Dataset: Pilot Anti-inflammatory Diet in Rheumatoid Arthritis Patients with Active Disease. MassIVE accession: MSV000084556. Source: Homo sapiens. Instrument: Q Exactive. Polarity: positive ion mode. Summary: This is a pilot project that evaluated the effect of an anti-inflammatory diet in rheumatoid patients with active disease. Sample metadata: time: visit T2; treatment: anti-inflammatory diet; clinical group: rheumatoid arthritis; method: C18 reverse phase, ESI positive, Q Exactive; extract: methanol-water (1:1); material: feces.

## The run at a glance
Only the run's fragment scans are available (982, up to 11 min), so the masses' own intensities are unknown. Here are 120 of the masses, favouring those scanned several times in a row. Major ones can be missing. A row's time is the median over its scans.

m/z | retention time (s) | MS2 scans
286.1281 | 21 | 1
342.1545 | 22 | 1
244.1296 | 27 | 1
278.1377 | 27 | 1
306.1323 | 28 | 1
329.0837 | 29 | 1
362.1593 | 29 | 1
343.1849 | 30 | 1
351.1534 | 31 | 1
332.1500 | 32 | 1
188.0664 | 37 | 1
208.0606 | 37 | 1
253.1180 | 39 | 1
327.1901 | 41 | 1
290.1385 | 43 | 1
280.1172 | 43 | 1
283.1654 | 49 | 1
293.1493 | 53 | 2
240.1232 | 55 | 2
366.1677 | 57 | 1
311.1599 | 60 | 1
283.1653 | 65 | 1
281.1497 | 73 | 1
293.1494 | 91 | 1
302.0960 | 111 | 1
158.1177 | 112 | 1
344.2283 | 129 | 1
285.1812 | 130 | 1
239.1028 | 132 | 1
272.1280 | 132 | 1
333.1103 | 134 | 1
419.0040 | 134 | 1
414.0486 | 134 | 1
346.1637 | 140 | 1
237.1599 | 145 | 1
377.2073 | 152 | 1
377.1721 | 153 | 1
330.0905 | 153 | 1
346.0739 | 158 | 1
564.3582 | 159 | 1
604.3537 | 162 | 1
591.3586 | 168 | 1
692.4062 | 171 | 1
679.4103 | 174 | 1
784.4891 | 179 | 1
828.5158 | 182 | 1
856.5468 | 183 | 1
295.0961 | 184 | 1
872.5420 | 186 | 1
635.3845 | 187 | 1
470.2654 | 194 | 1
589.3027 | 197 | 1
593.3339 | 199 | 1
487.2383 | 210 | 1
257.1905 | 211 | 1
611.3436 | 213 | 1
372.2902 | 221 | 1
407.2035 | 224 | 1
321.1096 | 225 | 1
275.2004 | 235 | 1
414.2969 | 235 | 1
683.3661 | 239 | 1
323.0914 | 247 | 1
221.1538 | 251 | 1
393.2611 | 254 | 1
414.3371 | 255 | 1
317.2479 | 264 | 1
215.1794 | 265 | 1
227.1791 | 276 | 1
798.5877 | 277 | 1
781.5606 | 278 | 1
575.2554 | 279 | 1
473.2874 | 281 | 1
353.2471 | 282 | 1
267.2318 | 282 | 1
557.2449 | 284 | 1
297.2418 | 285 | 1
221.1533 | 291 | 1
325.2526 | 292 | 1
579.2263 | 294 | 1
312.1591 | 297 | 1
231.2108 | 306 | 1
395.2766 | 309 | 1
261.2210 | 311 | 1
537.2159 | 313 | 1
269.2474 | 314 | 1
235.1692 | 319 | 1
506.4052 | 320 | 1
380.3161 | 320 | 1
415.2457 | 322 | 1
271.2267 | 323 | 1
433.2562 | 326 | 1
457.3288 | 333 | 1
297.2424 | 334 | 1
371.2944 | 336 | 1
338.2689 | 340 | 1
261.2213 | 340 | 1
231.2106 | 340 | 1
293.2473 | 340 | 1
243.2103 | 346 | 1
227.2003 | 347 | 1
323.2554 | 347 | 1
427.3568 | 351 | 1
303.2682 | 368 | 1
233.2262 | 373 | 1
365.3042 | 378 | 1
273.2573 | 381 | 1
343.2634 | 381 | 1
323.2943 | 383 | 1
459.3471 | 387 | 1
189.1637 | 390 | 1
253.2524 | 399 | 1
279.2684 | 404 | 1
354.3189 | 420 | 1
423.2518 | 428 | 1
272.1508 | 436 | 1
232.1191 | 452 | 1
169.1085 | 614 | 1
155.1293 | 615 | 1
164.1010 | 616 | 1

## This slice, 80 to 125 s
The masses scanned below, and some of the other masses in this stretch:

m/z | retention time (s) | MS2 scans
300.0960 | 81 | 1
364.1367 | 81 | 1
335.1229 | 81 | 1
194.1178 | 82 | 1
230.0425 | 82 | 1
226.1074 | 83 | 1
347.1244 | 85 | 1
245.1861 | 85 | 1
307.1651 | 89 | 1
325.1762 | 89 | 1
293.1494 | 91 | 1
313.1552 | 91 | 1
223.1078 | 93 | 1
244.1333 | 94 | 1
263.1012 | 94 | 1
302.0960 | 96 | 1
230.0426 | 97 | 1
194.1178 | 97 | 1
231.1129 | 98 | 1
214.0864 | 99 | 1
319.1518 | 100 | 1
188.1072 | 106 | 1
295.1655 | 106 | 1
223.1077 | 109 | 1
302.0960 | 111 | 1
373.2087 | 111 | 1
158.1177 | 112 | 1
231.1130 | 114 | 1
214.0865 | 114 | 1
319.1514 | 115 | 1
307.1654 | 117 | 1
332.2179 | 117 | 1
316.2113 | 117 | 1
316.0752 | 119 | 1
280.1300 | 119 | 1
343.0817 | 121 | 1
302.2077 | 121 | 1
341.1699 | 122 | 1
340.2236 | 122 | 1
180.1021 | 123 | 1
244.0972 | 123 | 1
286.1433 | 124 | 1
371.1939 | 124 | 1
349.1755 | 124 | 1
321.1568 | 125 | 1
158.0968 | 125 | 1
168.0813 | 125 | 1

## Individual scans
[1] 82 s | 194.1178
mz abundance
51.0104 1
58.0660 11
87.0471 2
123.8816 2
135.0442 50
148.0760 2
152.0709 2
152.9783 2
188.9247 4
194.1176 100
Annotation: Tentatively (4-carboxyphenyl)methyl-trimethylazanium, C[N+](C)(C)Cc1ccc(C(=O)O)cc1 (C11H16NO2, [M]+).
Candidates for C11H16NO2 [M]+, with the chance of each: (4-carboxyphenyl)methyl-trimethylazanium, C[N+](C)(C)Cc1ccc(C(=O)O)cc1 (0.56); (3-carboxyphenyl)methyl-trimethylazanium, C[N+](C)(C)Cc1cccc(C(=O)O)c1 (0.06); none of these (0.38)
Annotated peaks: m/z 194.1176 C11H16NO2+ (precursor); m/z 148.0760 C9H10NO+ (loss of C2H6O); m/z 135.0442 C8H7O2+ (loss of C3H9N); m/z 58.0660 C3H8N+

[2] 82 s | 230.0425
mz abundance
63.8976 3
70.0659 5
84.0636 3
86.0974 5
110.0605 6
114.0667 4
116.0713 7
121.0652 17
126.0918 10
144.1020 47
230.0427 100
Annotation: Composition C10H9NNaO4+; not identified further. Another ion of the same compound would help confirm this.

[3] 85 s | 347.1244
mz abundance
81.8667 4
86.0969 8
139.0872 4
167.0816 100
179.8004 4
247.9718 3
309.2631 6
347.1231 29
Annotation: By mass alone: 167.0816 C8H11N2O2+, 86.0969 C5H12N+. Candidate ion formulas, none certain: C17H19N2O6+, score 0.28.

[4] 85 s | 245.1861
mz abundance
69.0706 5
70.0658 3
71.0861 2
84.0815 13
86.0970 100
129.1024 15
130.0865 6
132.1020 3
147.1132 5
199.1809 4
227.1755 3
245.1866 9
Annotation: [M+H]+ of C12H24N2O3; a weak lead is Leucylleucine, CC(C)CC(N)C(=O)NC(CC(C)C)C(=O)O or something close to it. Likely class: Carboxylic acids and derivatives.
Candidates for C12H24N2O3 [M+H]+, with the chance of each: Leucylleucine, CC(C)CC(N)C(=O)NC(CC(C)C)C(=O)O (0.12); Isoleucylisoleucine, CCC(C)C(N)C(=O)NC(C(=O)O)C(C)CC (0.06); H-Leu-Ile-OH, CCC(C)C(NC(=O)C(N)CC(C)C)C(=O)O (0.06); H-Ile-Leu-OH, CCC(C)C(N)C(=O)NC(CC(C)C)C(=O)O (0.03); none of these (0.73)
Annotated peaks: m/z 245.1866 C12H25N2O3+ (precursor); m/z 147.1132 C6H15N2O2+ (loss of C6H10O); m/z 130.0865 C6H12NO2+; m/z 129.1024 C6H13N2O+; m/z 86.0970 C5H12N+; m/z 84.0815 C5H10N+; m/z 69.0706 C5H9+

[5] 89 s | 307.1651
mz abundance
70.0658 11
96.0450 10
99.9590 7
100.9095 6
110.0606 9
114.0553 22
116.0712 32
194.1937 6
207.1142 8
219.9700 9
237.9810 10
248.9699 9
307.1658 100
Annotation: Ion C16H23N2O4+, likely [M+H]+ of C16H22N2O4; structure open.
Annotated peaks: m/z 307.1658 C16H23N2O4+ (precursor); m/z 207.1142 C11H15N2O2+; m/z 116.0712 C5H10NO2+; m/z 114.0553 C5H8NO2+; m/z 110.0606 C6H8NO+; m/z 96.0450 C5H6NO+; m/z 70.0658 C4H8N+

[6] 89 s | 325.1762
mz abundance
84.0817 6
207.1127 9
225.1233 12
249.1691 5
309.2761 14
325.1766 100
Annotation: Tentative composition C16H25N2O5+. Another ion of the same compound would help confirm this.
Annotated peaks: m/z 325.1766 C16H25N2O5+ (precursor); m/z 225.1233 C11H17N2O3+; m/z 207.1127 C11H15N2O2+; m/z 84.0817 C5H10N+

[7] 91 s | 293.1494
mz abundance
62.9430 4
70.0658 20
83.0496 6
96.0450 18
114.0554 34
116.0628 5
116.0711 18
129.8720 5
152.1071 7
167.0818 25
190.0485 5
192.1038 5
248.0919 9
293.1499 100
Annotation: Composition C15H21N2O4+; not identified further. Likely class: Carboxylic acids and derivatives.
Candidates for C15H20N2O4 [M+H]+, with the chance of each: O=C(O)C1CCCN1C(=O)CCCCn1ccccc1=O (0.17); none of these (0.83)
Annotated peaks: m/z 293.1499 C15H21N2O4+ (precursor); m/z 248.0919 C13H14NO4+ (loss of C2H7N); m/z 167.0818 C8H11N2O2+; m/z 152.1071 C9H14NO+; m/z 116.0711 C5H10NO2+; m/z 114.0554 C5H8NO2+; m/z 96.0450 C5H6NO+; m/z 83.0496 C5H7O+; m/z 70.0658 C4H8N+

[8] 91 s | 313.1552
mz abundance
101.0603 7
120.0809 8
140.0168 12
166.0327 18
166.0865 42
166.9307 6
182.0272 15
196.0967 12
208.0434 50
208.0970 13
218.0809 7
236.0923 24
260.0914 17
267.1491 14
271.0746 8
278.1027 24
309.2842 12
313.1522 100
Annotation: Neutral losses: CH2O2 to 267.1491. By mass alone: 120.0809 C8H10N+, 101.0603 C5H9O2+. Possible markers: 120.0809 (phenylalanine immonium).

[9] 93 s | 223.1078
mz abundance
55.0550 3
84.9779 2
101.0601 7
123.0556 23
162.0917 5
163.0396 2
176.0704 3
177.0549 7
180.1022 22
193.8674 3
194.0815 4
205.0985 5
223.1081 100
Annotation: Likely 5-(3-carbamoylpyridin-1-ium-1-yl)pentanoic acid, NC(=O)c1ccc[n+](CCCCC(=O)O)c1 (C11H15N2O3, [M]+).
Candidates for C11H15N2O3 [M]+, with the chance of each: 5-(3-carbamoylpyridin-1-ium-1-yl)pentanoic acid, NC(=O)c1ccc[n+](CCCCC(=O)O)c1 (0.74); 5-(4-carbamoylpyridin-1-ium-1-yl)pentanoic acid, NC(=O)c1cc[n+](CCCCC(=O)O)cc1 (0.05); none of these (0.21)
Annotated peaks: m/z 223.1081 C11H15N2O3+ (precursor); m/z 205.0985 C11H13N2O2+ (loss of H2O); m/z 194.0815 C10H12NO3+ (loss of CH3N); m/z 180.1022 C10H14NO2+ (loss of HNCO); m/z 177.0549 C10H9O3+ (loss of CH6N2); m/z 176.0704 C10H10NO2+ (loss of CH5NO); m/z 163.0396 C9H7O3+ (loss of C2H8N2); m/z 162.0917 C10H12NO+ (loss of CH3NO2); m/z 123.0556 C6H7N2O+; m/z 101.0601 C5H9O2+ (piece *CCCCC(=O)O); m/z 55.0550 C4H7+

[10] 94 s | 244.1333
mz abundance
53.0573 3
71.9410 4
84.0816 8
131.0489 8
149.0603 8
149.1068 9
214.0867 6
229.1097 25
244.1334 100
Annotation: Composition C15H18NO2+; not identified further.
Candidates for C15H17NO2 [M+H]+, with the chance of each: 4-methoxy-N-(4-methoxyphenyl)-N-methylaniline, COc1ccc(N(C)c2ccc(OC)cc2)cc1 (0.17); none of these (0.83)
Annotated peaks: m/z 244.1334 C15H18NO2+ (precursor); m/z 229.1097 C14H15NO2+•; m/z 214.0867 C13H12NO2+ (loss of C2H6); m/z 149.0603 C9H9O2+ (loss of C6H9N); m/z 131.0489 C9H7O+; m/z 84.0816 C5H10N+

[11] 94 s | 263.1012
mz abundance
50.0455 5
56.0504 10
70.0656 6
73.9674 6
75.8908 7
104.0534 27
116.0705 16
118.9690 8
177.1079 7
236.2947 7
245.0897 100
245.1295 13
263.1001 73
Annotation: By mass alone: 116.0705 C5H10NO2+, 70.0656 C4H8N+.

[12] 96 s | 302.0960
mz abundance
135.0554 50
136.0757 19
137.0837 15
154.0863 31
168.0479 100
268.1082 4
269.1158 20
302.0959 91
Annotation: Tentatively Cc1c[nH]c(CSc2nc3ccc(O)cc3[nH]2)c(C)c1=O (C15H15N3O2S, [M+H]+). Likely class: Benzimidazoles.
Candidates for C15H15N3O2S [M+H]+, with the chance of each: Cc1c[nH]c(CSc2nc3ccc(O)cc3[nH]2)c(C)c1=O (0.58); COc1ccnc(CSc2nc3c(O)cccc3[nH]2)c1C (in silico) (0.04); none of these (0.38)
Annotated peaks: m/z 302.0959 C15H16N3O2S+ (precursor); m/z 269.1158 C15H15N3O2+•; m/z 168.0479 C8H10NOS+; m/z 154.0863 C8H12NO2+; m/z 137.0837 C8H11NO+•; m/z 136.0757 C8H10NO+; m/z 135.0554 C7H7N2O+

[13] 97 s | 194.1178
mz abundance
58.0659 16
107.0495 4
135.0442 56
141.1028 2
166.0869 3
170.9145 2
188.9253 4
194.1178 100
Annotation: Tentatively (4-carboxyphenyl)methyl-trimethylazanium, C[N+](C)(C)Cc1ccc(C(=O)O)cc1 (C11H16NO2, [M]+).
Candidates for C11H16NO2 [M]+, with the chance of each: (4-carboxyphenyl)methyl-trimethylazanium, C[N+](C)(C)Cc1ccc(C(=O)O)cc1 (0.57); (3-carboxyphenyl)methyl-trimethylazanium, C[N+](C)(C)Cc1cccc(C(=O)O)c1 (0.06); none of these (0.37)
Annotated peaks: m/z 194.1178 C11H16NO2+ (precursor); m/z 166.0869 C9H12NO2+ (loss of C2H4); m/z 135.0442 C8H7O2+ (loss of C3H9N); m/z 107.0495 C7H7O+ (loss of C4H9NO); m/z 58.0659 C3H8N+

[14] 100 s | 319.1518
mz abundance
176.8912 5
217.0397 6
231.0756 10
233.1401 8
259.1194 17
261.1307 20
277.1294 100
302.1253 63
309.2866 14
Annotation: Tentative composition C14H19N6O3+.
Annotated peaks: m/z 302.1253 C14H16N5O3+ (loss of NH3); m/z 277.1294 C13H17N4O3+ (loss of CH2N2); m/z 259.1194 C13H15N4O2+ (loss of CH4N2O); m/z 233.1401 C12H17N4O+ (loss of C2H2N2O2)

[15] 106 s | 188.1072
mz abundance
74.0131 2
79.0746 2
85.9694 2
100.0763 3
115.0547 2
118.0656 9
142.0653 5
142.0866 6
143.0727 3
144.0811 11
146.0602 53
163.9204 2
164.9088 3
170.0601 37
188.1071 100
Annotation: Tentative composition C12H14NO+.
Annotated peaks: m/z 188.1071 C12H14NO+ (precursor); m/z 146.0602 C9H8NO+ (loss of C3H6); m/z 144.0811 C10H10N+ (loss of C2H4O); m/z 142.0653 C10H8N+ (loss of C2H6O); m/z 118.0656 C8H8N+ (loss of C4H6O); m/z 100.0763 C5H10NO+ (loss of C7H4)

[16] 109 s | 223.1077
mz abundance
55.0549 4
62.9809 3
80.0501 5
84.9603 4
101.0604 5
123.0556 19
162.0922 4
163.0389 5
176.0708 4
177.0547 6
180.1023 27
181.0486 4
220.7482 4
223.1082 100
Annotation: Likely 5-(3-carbamoylpyridin-1-ium-1-yl)pentanoic acid, NC(=O)c1ccc[n+](CCCCC(=O)O)c1 (C11H15N2O3, [M]+).
Candidates for C11H15N2O3 [M]+, with the chance of each: 5-(3-carbamoylpyridin-1-ium-1-yl)pentanoic acid, NC(=O)c1ccc[n+](CCCCC(=O)O)c1 (0.72); 5-(4-carbamoylpyridin-1-ium-1-yl)pentanoic acid, NC(=O)c1cc[n+](CCCCC(=O)O)cc1 (0.05); none of these (0.23)
Annotated peaks: m/z 223.1082 C11H15N2O3+ (precursor); m/z 180.1023 C10H14NO2+ (loss of HNCO); m/z 177.0547 C10H9O3+ (loss of CH6N2); m/z 176.0708 C10H10NO2+ (loss of CH5NO); m/z 163.0389 C9H7O3+ (loss of C2H8N2); m/z 162.0922 C10H12NO+ (loss of CH3NO2); m/z 123.0556 C6H7N2O+; m/z 101.0604 C5H9O2+ (piece *CCCCC(=O)O); m/z 80.0501 C5H6N+; m/z 55.0549 C4H7+

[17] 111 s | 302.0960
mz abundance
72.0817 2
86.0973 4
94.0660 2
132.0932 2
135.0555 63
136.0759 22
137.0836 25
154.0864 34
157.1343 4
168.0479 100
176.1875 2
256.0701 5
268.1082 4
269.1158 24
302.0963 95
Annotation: Tentatively Cc1c[nH]c(CSc2nc3ccc(O)cc3[nH]2)c(C)c1=O (C15H15N3O2S, [M+H]+). Likely class: Benzimidazoles.
Candidates for C15H15N3O2S [M+H]+, with the chance of each: Cc1c[nH]c(CSc2nc3ccc(O)cc3[nH]2)c(C)c1=O (0.57); COc1ccnc(CSc2nc3c(O)cccc3[nH]2)c1C (in silico) (0.04); none of these (0.39)
Annotated peaks: m/z 302.0963 C15H16N3O2S+ (precursor); m/z 269.1158 C15H15N3O2+•; m/z 268.1082 C15H14N3O2+ (loss of H2S); m/z 168.0479 C8H10NOS+; m/z 154.0864 C8H12NO2+; m/z 137.0836 C8H11NO+•; m/z 136.0759 C8H10NO+; m/z 135.0555 C7H7N2O+

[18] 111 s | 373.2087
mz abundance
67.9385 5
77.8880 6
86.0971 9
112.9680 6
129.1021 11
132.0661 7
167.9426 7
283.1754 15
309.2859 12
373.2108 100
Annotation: Tentative composition C16H29N4O6+. A better scan would help confirm this.
Annotated peaks: m/z 373.2108 C16H29N4O6+ (precursor); m/z 132.0661 C5H10NO3+; m/z 129.1021 C6H13N2O+; m/z 86.0971 C5H12N+

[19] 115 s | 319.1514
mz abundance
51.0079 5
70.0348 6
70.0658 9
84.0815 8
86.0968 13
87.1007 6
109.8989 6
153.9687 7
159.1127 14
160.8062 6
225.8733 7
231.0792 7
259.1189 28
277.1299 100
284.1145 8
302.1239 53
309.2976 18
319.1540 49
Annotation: Tentative composition C14H19N6O3+.
Annotated peaks: m/z 319.1540 C14H19N6O3+ (precursor); m/z 284.1145 C14H14N5O2+ (loss of H2O + NH3); m/z 277.1299 C13H17N4O3+ (loss of CH2N2); m/z 259.1189 C13H15N4O2+ (loss of CH4N2O); m/z 159.1127 C7H15N2O2+; m/z 86.0968 C5H12N+; m/z 84.0815 C5H10N+; m/z 70.0658 C4H8N+

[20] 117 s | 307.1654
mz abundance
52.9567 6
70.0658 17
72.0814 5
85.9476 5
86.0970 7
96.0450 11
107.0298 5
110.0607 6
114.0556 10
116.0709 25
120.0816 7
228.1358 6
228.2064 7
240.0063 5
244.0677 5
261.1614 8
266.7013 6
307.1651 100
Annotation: Ion C16H23N2O4+, likely [M+H]+ of C16H22N2O4; structure open.
Annotated peaks: m/z 307.1651 C16H23N2O4+ (precursor); m/z 261.1614 C15H21N2O2+ (loss of CH2O2); m/z 120.0816 C8H10N+; m/z 116.0709 C5H10NO2+; m/z 114.0556 C5H8NO2+; m/z 110.0607 C6H8NO+; m/z 96.0450 C5H6NO+; m/z 86.0970 C5H12N+; m/z 72.0814 C4H10N+; m/z 70.0658 C4H8N+

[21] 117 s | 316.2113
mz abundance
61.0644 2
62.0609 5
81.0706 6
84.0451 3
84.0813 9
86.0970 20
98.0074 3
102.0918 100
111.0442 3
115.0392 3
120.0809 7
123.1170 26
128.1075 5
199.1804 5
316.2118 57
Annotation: Ion C16H30NO5+, likely [M+H]+ of C16H29NO5; structure open. Likely class: Fatty Acyls.
Candidates for C16H29NO5 [M+H]+, with the chance of each: COC(=O)CCC(=O)OCCN1C(C)(C)CC(O)CC1(C)C (0.10); CC1(C)CC(OC(=O)CCCC(=O)O)CC(C)(C)N1CCO (in silico) (0.04); COC(=O)CCC(=O)OC1CC(C)(C)N(CCO)C(C)(C)C1 (in silico) (0.04); none of these (0.82)
Annotated peaks: m/z 316.2118 C16H30NO5+ (precursor); m/z 128.1075 C7H14NO+; m/z 123.1170 C9H15+; m/z 120.0809 C8H10N+; m/z 102.0918 C5H12NO+; m/z 86.0970 C5H12N+; m/z 84.0813 C5H10N+; m/z 81.0706 C6H9+; m/z 62.0609 C2H8NO+

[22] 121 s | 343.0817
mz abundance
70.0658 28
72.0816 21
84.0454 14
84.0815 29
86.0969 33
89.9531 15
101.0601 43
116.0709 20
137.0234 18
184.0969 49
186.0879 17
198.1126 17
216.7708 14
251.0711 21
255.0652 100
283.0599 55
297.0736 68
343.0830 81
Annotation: By mass alone: 116.0709 C5H10NO2+, 101.0601 C5H9O2+, 86.0969 C5H12N+, 84.0815 C5H10N+, 70.0658 C4H8N+. Possible markers: 86.0969 (leucine or isoleucine immonium), 84.0815 (lysine or pipecolate immonium), 70.0658 (proline immonium).

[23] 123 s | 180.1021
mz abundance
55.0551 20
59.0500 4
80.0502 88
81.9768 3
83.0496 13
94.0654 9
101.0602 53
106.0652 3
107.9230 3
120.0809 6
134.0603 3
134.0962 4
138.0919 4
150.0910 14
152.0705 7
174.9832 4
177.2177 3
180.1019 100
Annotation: Ion C10H14NO2+, likely [M]+ of C10H14NO2; structure open.
Candidates for C10H14NO2 [M]+, with the chance of each: carboxybutylpyridinium, O=C(O)CCCC[n+]1ccccc1 (0.54); none of these (0.46)
Annotated peaks: m/z 180.1019 C10H14NO2+ (precursor); m/z 152.0705 C8H10NO2+ (loss of C2H4); m/z 150.0910 C9H12NO+ (loss of CH2O); m/z 138.0919 C8H12NO+ (loss of C2H2O); m/z 134.0962 C9H12N+ (loss of CH2O2); m/z 120.0809 C8H10N+ (loss of C2H4O2); m/z 101.0602 C5H9O2+ (loss of C5H5N); m/z 94.0654 C6H8N+ (loss of C4H6O2); m/z 83.0496 C5H7O+ (loss of C5H7NO); m/z 80.0502 C5H6N+; m/z 59.0500 C3H7O+; m/z 55.0551 C4H7+

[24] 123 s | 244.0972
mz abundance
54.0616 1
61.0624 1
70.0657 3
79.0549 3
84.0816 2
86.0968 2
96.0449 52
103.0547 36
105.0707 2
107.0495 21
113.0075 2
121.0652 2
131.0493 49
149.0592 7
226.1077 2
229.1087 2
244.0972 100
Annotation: Composition C14H14NO3+; not identified further. Likely class: Phenylpropanoic acids.
Annotated peaks: m/z 244.0972 C14H14NO3+ (precursor); m/z 149.0592 C9H9O2+ (loss of C5H5NO); m/z 131.0493 C9H7O+; m/z 107.0495 C7H7O+; m/z 105.0707 C8H9+; m/z 103.0547 C8H7+; m/z 96.0449 C5H6NO+; m/z 79.0549 C6H7+; m/z 70.0657 C4H8N+

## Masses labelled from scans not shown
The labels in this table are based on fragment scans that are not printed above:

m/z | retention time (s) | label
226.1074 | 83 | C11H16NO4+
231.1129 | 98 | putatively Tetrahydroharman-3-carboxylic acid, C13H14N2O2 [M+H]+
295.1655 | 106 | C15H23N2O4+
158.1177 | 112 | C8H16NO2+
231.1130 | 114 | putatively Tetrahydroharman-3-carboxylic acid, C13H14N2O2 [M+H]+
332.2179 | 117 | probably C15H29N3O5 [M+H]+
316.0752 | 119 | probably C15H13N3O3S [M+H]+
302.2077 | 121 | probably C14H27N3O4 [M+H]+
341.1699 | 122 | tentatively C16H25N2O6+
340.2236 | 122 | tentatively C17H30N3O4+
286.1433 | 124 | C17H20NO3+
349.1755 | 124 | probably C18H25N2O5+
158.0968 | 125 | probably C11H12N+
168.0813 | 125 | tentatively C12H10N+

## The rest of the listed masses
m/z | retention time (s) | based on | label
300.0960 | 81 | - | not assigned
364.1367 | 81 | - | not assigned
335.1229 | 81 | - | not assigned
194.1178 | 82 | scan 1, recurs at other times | tentatively (4-carboxyphenyl)methyl-trimethylazanium, C11H16NO2 [M]+, usually a lab contaminant (perhaps background, or a peak's tail)
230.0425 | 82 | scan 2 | probably C10H9NNaO4+
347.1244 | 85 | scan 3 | not assigned
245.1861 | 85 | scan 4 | tentatively Leucylleucine or an isomer, C12H24N2O3 [M+H]+
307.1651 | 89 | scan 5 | probably C16H22N2O4 [M+H]+
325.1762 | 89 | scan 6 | tentatively C16H25N2O5+
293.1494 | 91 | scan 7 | C15H21N2O4+
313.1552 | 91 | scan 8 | not assigned
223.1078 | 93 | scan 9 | likely 5-(3-carbamoylpyridin-1-ium-1-yl)pentanoic acid, C11H15N2O3 [M]+
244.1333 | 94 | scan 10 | C15H18NO2+
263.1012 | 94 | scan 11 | not assigned
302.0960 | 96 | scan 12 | tentatively Cc1c[nH]c(CSc2nc3ccc(O)cc3[nH]2)c(C)c1=O, C15H15N3O2S [M+H]+
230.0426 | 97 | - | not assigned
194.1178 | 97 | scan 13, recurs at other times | tentatively (4-carboxyphenyl)methyl-trimethylazanium, C11H16NO2 [M]+, usually a lab contaminant (perhaps background, or a peak's tail)
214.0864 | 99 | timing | probably [M+H-NH3]+ of the molecule that gives 231.1129 (putatively Tetrahydroharman-3-carboxylic acid)
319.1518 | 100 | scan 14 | tentatively C14H19N6O3+
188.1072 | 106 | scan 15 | tentatively C12H14NO+
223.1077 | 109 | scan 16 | likely 5-(3-carbamoylpyridin-1-ium-1-yl)pentanoic acid, C11H15N2O3 [M]+
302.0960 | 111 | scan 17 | tentatively Cc1c[nH]c(CSc2nc3ccc(O)cc3[nH]2)c(C)c1=O, C15H15N3O2S [M+H]+
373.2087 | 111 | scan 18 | tentatively C16H29N4O6+
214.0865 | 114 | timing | probably [M+H-NH3]+ of the molecule that gives 231.1130 (putatively Tetrahydroharman-3-carboxylic acid)
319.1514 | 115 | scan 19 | tentatively C14H19N6O3+
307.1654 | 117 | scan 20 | probably C16H22N2O4 [M+H]+
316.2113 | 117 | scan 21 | probably C16H29NO5 [M+H]+
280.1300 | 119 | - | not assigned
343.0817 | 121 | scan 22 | not assigned
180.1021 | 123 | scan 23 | probably C10H14NO2 [M]+
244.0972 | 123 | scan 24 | C14H14NO3+
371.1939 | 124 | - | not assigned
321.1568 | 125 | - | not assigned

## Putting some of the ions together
- At 98 s, 2 masses probably come from one molecule, putatively Tetrahydroharman-3-carboxylic acid (C13H14N2O2): 231.1129 [M+H]+ and 214.0864 [M+H-NH3]+.
- At 114 s, 2 masses probably come from one molecule, putatively Tetrahydroharman-3-carboxylic acid (C13H14N2O2): 231.1130 [M+H]+ and 214.0865 [M+H-NH3]+.